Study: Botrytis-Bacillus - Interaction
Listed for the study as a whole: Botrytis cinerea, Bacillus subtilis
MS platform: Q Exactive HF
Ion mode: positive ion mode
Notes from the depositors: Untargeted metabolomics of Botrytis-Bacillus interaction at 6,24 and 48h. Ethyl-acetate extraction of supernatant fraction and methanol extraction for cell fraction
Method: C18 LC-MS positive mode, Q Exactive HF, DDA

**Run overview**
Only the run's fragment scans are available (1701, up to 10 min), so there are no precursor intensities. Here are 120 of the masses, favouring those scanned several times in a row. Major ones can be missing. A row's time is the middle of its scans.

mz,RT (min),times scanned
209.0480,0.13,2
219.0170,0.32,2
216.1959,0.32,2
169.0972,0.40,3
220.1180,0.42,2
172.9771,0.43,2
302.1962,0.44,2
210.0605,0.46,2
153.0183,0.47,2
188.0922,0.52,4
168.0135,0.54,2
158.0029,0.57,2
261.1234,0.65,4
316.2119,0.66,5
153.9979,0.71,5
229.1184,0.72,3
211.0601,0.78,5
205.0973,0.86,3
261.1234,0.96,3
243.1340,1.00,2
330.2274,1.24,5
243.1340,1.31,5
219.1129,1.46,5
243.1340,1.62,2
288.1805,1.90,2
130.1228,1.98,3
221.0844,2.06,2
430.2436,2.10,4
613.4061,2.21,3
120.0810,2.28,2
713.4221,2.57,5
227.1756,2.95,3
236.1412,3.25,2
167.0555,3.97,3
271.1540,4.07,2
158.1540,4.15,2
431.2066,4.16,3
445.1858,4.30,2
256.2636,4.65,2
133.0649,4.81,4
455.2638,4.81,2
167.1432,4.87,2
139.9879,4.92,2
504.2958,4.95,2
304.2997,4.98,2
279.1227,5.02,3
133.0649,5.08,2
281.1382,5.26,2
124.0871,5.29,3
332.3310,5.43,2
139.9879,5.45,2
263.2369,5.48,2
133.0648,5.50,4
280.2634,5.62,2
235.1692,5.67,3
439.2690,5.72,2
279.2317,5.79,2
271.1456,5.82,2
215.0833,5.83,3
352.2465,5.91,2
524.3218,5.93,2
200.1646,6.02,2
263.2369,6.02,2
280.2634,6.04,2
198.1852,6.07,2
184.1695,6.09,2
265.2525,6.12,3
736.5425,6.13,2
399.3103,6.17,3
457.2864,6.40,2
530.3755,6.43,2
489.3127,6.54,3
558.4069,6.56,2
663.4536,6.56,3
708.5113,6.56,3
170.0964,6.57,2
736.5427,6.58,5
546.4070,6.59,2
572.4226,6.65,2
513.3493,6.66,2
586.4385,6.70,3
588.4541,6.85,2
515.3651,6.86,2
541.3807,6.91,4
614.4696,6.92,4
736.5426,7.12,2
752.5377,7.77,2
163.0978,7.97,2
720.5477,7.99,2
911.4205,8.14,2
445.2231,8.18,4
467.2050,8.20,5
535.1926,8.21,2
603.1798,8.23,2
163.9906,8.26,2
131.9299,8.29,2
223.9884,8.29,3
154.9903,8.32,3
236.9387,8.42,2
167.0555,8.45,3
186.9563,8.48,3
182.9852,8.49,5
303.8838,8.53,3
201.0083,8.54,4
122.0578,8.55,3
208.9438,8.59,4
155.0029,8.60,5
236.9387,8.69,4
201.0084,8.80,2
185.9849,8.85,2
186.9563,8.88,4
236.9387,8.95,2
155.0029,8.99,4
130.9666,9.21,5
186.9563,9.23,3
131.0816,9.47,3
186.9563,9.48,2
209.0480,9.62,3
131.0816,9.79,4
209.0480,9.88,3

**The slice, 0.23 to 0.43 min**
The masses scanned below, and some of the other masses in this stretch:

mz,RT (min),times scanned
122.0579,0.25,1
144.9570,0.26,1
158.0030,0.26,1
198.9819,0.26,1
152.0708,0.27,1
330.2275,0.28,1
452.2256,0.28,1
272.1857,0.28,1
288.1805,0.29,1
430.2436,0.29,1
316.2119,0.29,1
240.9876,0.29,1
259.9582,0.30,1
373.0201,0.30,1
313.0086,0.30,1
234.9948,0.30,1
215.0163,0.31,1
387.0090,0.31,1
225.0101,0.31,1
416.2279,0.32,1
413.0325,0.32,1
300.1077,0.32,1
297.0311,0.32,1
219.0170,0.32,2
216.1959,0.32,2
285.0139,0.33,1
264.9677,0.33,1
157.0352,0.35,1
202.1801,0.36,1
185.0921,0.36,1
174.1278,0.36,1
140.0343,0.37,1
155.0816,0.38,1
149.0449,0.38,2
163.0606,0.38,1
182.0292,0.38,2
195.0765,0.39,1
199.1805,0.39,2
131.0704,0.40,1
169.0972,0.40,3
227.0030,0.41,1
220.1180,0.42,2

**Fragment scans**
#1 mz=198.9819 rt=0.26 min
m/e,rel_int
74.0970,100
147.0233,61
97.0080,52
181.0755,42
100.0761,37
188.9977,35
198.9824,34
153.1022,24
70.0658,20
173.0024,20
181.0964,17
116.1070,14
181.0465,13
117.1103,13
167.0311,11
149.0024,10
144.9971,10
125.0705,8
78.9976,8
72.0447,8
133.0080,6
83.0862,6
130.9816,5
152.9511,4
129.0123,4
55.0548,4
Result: No formula scored well. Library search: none.

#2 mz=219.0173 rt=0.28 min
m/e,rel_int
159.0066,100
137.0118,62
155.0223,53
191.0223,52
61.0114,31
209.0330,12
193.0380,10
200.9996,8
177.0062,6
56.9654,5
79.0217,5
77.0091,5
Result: Reads as calcium adduct ion (CaC5H8N4O2Na+). (p = 0.56)

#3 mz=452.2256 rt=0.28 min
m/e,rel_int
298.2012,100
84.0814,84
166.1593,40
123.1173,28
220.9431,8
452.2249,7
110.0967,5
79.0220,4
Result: Ion formula probably C21H35NNaO8+. (p = 0.78)

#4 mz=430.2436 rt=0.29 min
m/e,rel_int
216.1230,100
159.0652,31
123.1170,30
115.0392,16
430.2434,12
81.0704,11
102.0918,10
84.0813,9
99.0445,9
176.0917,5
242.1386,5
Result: [M+H]+ of C21H35NO8; a weak lead is COC(=O)CCC(=O)OCCN1C(C)(C)CC(OC(=O)CCC(=O)OC)CC1(C)C or something close to it. (p = 0.53).
Possible structures for C21H35NO8 [M+H]+ (probability): COC(=O)CCC(=O)OCCN1C(C)(C)CC(OC(=O)CCC(=O)OC)CC1(C)C (0.46); none of these (0.54)

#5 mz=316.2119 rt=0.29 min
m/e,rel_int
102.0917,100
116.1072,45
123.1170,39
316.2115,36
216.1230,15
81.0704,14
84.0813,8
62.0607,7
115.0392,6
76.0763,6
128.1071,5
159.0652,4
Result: [M+H]+ of C16H29NO5; a weak lead is COC(=O)CCC(=O)OCCN1C(C)(C)CC(O)CC1(C)C or something close to it. (p = 0.52).
Possible structures for C16H29NO5 [M+H]+ (probability): COC(=O)CCC(=O)OCCN1C(C)(C)CC(O)CC1(C)C (0.32); C=C(CC(=O)OC)OOCCN1C(C)(C)CC(O)CC1(C)C (0.06); COC(=O)CCC(=O)OCCN1C(C)(C)CCC(O)C1(C)C (0.05); COC(=O)CCC(=O)OC1CC(C)(C)N(CCO)C(C)(C)C1 (in silico) (0.03); none of these (0.54)

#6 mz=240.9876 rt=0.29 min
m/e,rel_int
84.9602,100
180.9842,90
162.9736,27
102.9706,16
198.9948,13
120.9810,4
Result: Reads as inorganic or metal-containing ion. A better scan would help confirm this. (p = 0.78)

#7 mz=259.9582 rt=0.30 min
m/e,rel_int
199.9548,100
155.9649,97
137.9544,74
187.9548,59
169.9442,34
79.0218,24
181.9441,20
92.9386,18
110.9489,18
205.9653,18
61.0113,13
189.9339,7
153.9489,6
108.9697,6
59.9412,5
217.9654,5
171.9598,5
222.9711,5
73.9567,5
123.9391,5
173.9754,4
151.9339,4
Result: Reads as inorganic or metal-containing ion. (p = 0.80)

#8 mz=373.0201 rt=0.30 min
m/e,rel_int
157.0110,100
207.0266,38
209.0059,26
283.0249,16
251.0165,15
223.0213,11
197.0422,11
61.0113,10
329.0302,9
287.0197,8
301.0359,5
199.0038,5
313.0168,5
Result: Formula candidates: C15H9ClF3N2O4+, score 0.25. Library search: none.

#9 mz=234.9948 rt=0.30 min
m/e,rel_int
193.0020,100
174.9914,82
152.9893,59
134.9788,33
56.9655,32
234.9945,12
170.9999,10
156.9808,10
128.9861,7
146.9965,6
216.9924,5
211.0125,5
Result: Reads as calcium adduct ion (CaC6H11O5S+). (p = 0.67)

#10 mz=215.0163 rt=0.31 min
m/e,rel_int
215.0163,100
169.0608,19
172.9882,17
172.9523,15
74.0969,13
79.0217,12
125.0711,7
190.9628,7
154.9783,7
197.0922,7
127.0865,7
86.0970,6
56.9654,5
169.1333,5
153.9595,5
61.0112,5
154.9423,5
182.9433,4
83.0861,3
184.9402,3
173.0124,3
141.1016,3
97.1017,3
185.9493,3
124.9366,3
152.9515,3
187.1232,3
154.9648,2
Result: Reads as inorganic or metal-containing ion. A better scan would help confirm this. (p = 0.78)

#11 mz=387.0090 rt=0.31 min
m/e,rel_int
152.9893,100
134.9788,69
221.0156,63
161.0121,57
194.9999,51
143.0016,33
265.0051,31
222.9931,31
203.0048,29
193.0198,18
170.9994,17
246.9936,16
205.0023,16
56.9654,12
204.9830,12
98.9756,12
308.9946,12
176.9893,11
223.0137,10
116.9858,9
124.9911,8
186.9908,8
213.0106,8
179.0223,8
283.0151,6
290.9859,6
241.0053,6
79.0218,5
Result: Reads as calcium adduct ion (CaC16H13NO6S+). (p = 0.56)

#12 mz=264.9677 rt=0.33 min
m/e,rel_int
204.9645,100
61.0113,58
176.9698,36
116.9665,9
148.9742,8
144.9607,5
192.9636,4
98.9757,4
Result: Reads as inorganic or metal-containing ion. (p = 0.80)

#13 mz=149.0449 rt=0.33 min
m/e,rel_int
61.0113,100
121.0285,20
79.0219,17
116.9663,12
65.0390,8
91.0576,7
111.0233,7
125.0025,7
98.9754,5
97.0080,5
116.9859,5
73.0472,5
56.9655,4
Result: Formula candidates: C6H13S2+, score 0.20. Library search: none.

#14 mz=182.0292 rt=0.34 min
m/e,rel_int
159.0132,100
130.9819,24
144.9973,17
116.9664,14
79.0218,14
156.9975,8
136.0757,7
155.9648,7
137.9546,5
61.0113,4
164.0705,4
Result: Reads as inorganic or metal-containing ion. A better scan would help confirm this. (p = 0.78)

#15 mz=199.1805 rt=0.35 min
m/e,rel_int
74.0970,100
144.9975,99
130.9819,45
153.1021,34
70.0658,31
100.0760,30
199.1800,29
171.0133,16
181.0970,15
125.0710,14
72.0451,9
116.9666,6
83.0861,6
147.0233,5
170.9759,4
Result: Likely formula C11H22N2O ([M+H]+, ion C11H23N2O+). Much of the strong signal is not assigned to this ion.

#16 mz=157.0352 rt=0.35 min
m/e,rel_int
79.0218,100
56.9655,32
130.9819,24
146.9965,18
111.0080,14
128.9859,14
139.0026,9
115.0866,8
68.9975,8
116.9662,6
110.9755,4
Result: Ion formula probably C4H13O2S2+. Much of the strong signal is not assigned to this ion.

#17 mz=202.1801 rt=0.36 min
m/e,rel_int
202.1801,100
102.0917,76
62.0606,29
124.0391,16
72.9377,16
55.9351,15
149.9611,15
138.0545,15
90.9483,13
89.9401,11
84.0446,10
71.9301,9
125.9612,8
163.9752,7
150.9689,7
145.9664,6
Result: [M+H]+ of C11H23NO2; probably 4-Hydroxy-1-(2-hydroxyethyl)-2,2,6,6-tetramethylpiperidine, CC1(C)CC(O)CC(C)(C)N1CCO or a near isomer.

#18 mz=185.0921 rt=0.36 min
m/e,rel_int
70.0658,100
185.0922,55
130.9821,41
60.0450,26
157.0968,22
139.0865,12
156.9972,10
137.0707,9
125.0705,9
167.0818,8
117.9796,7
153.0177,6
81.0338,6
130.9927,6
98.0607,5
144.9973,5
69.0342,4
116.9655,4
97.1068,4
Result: Mass differences fit CO to 157.0968, CH2O2 to 139.0865. Likely formula C8H12N2O3 ([M+H]+, ion C8H13N2O3+). (p = 0.84).
Possible structures for C8H12N2O3 [M+H]+ (probability): O=C1NC(CO)C(=O)N2CCCC12 (0.45); none of these (0.55)

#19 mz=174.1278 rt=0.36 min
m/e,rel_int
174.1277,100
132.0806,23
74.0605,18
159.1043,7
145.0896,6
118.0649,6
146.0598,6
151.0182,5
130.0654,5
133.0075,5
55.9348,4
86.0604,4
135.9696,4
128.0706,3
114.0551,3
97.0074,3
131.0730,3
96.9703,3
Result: Mass differences fit C3H6 to 132.0806, C4H8 to 118.0649. Likely formula C12H15N ([M+H]+, ion C12H16N+).

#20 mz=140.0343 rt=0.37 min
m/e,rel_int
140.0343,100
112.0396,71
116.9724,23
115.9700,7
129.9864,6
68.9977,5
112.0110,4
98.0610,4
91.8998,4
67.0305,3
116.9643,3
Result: Mass differences fit CO to 112.0396. Ion formula probably C6H6NO3+. (p = 0.87)

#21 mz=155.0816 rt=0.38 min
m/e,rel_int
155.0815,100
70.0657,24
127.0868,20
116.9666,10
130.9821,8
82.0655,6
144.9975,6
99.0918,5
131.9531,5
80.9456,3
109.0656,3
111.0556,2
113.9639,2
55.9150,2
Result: Mass differences fit CO to 127.0868. Likely formula C7H10N2O2 ([M+H]+, ion C7H11N2O2+). A better scan would help confirm this. (p = 0.78).
Possible structures for C7H10N2O2 [M+H]+ (probability): Cyclo-prolylglycine, O=C1NCC(=O)N2CCCC12 (0.41); 3-prop-2-enylpiperazine-2,5-dione, C=CCC1NC(=O)CNC1=O (0.08); 6,7,8,8a-tetrahydro-4H-pyrrolo[1,2-a]pyrazine-1,3-dione, O=C1CN2CCCC2C(=O)N1 (0.05); none of these (0.46)

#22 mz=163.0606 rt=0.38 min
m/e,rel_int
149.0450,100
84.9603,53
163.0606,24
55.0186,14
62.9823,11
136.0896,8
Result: Ion formula probably C6H11O5+. (p = 0.51)

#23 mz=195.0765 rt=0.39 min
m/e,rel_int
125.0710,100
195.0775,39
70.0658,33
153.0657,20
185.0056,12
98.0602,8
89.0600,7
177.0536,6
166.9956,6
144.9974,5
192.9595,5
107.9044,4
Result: Mass differences fit C2H2O to 153.0657. [M+H-H2O]+ of C9H12N2O4; a weak lead is O=C(O)CC1NC(=O)C2CCCN2C1=O or something close to it. (p = 0.59)

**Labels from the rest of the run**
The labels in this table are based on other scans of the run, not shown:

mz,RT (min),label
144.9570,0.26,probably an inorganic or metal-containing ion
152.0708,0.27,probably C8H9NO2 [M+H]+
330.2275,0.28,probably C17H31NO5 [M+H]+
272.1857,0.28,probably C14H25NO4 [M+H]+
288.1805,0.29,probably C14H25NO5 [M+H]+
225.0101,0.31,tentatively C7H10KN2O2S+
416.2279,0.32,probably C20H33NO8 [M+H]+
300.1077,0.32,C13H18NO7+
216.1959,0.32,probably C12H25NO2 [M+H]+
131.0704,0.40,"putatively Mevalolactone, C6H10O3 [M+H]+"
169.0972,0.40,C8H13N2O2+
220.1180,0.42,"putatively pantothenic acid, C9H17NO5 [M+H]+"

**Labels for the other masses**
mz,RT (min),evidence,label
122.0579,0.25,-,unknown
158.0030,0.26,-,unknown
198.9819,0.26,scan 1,unknown
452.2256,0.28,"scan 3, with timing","probably [M+Na]+ of the molecule that gives 430.2436 (C21H35NO8), usually a lab contaminant"
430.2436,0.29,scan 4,"tentatively COC(=O)CCC(=O)OCCN1C(C)(C)CC(OC(=O)CCC(=O)OC)CC1(C)C or an isomer, C21H35NO8 [M+H]+, usually a lab contaminant"
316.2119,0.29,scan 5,"tentatively COC(=O)CCC(=O)OCCN1C(C)(C)CC(O)CC1(C)C or an isomer, C16H29NO5 [M+H]+, usually a lab contaminant"
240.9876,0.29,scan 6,probably an inorganic or metal-containing ion
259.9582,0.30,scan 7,probably an inorganic or metal-containing ion
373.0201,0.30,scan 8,unknown
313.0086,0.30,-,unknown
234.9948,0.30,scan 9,probably a calcium adduct ion
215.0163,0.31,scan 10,probably an inorganic or metal-containing ion
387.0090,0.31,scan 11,probably a calcium adduct ion
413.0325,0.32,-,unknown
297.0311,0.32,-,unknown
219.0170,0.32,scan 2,probably a calcium adduct ion
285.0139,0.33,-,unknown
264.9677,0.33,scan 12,probably an inorganic or metal-containing ion
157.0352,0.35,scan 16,tentatively C4H13O2S2+ (the spectrum may be mixed)
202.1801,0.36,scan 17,"likely 4-Hydroxy-1-(2-hydroxyethyl)-2,2,6,6-tetramethylpiperidine or an isomer, C11H23NO2 [M+H]+, usually a lab contaminant"
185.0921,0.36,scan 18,probably C8H12N2O3 [M+H]+
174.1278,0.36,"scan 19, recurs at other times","probably C12H15N [M+H]+ (perhaps background, or a peak's tail)"
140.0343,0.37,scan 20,tentatively C6H6NO3+
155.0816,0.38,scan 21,probably C7H10N2O2 [M+H]+
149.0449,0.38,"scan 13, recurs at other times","unknown (perhaps background, or a peak's tail)"
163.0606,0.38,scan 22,tentatively C6H11O5+
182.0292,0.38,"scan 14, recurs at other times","probably an inorganic or metal-containing ion (perhaps background, or a peak's tail)"
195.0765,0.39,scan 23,"tentatively O=C(O)CC1NC(=O)C2CCCN2C1=O or an isomer, C9H12N2O4 [M+H-H2O]+"
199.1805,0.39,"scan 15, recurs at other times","probably C11H22N2O [M+H]+ (the spectrum may be mixed) (perhaps background, or a peak's tail)"
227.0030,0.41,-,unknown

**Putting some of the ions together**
- At 0.29 min, 2 masses probably come from one molecule, tentatively COC(=O)CCC(=O)OCCN1C(C)(C)CC(OC(=O)CCC(=O)OC)CC1(C)C or an isomer (C21H35NO8), usually a lab contaminant: 430.2436 [M+H]+ and 452.2256 [M+Na]+.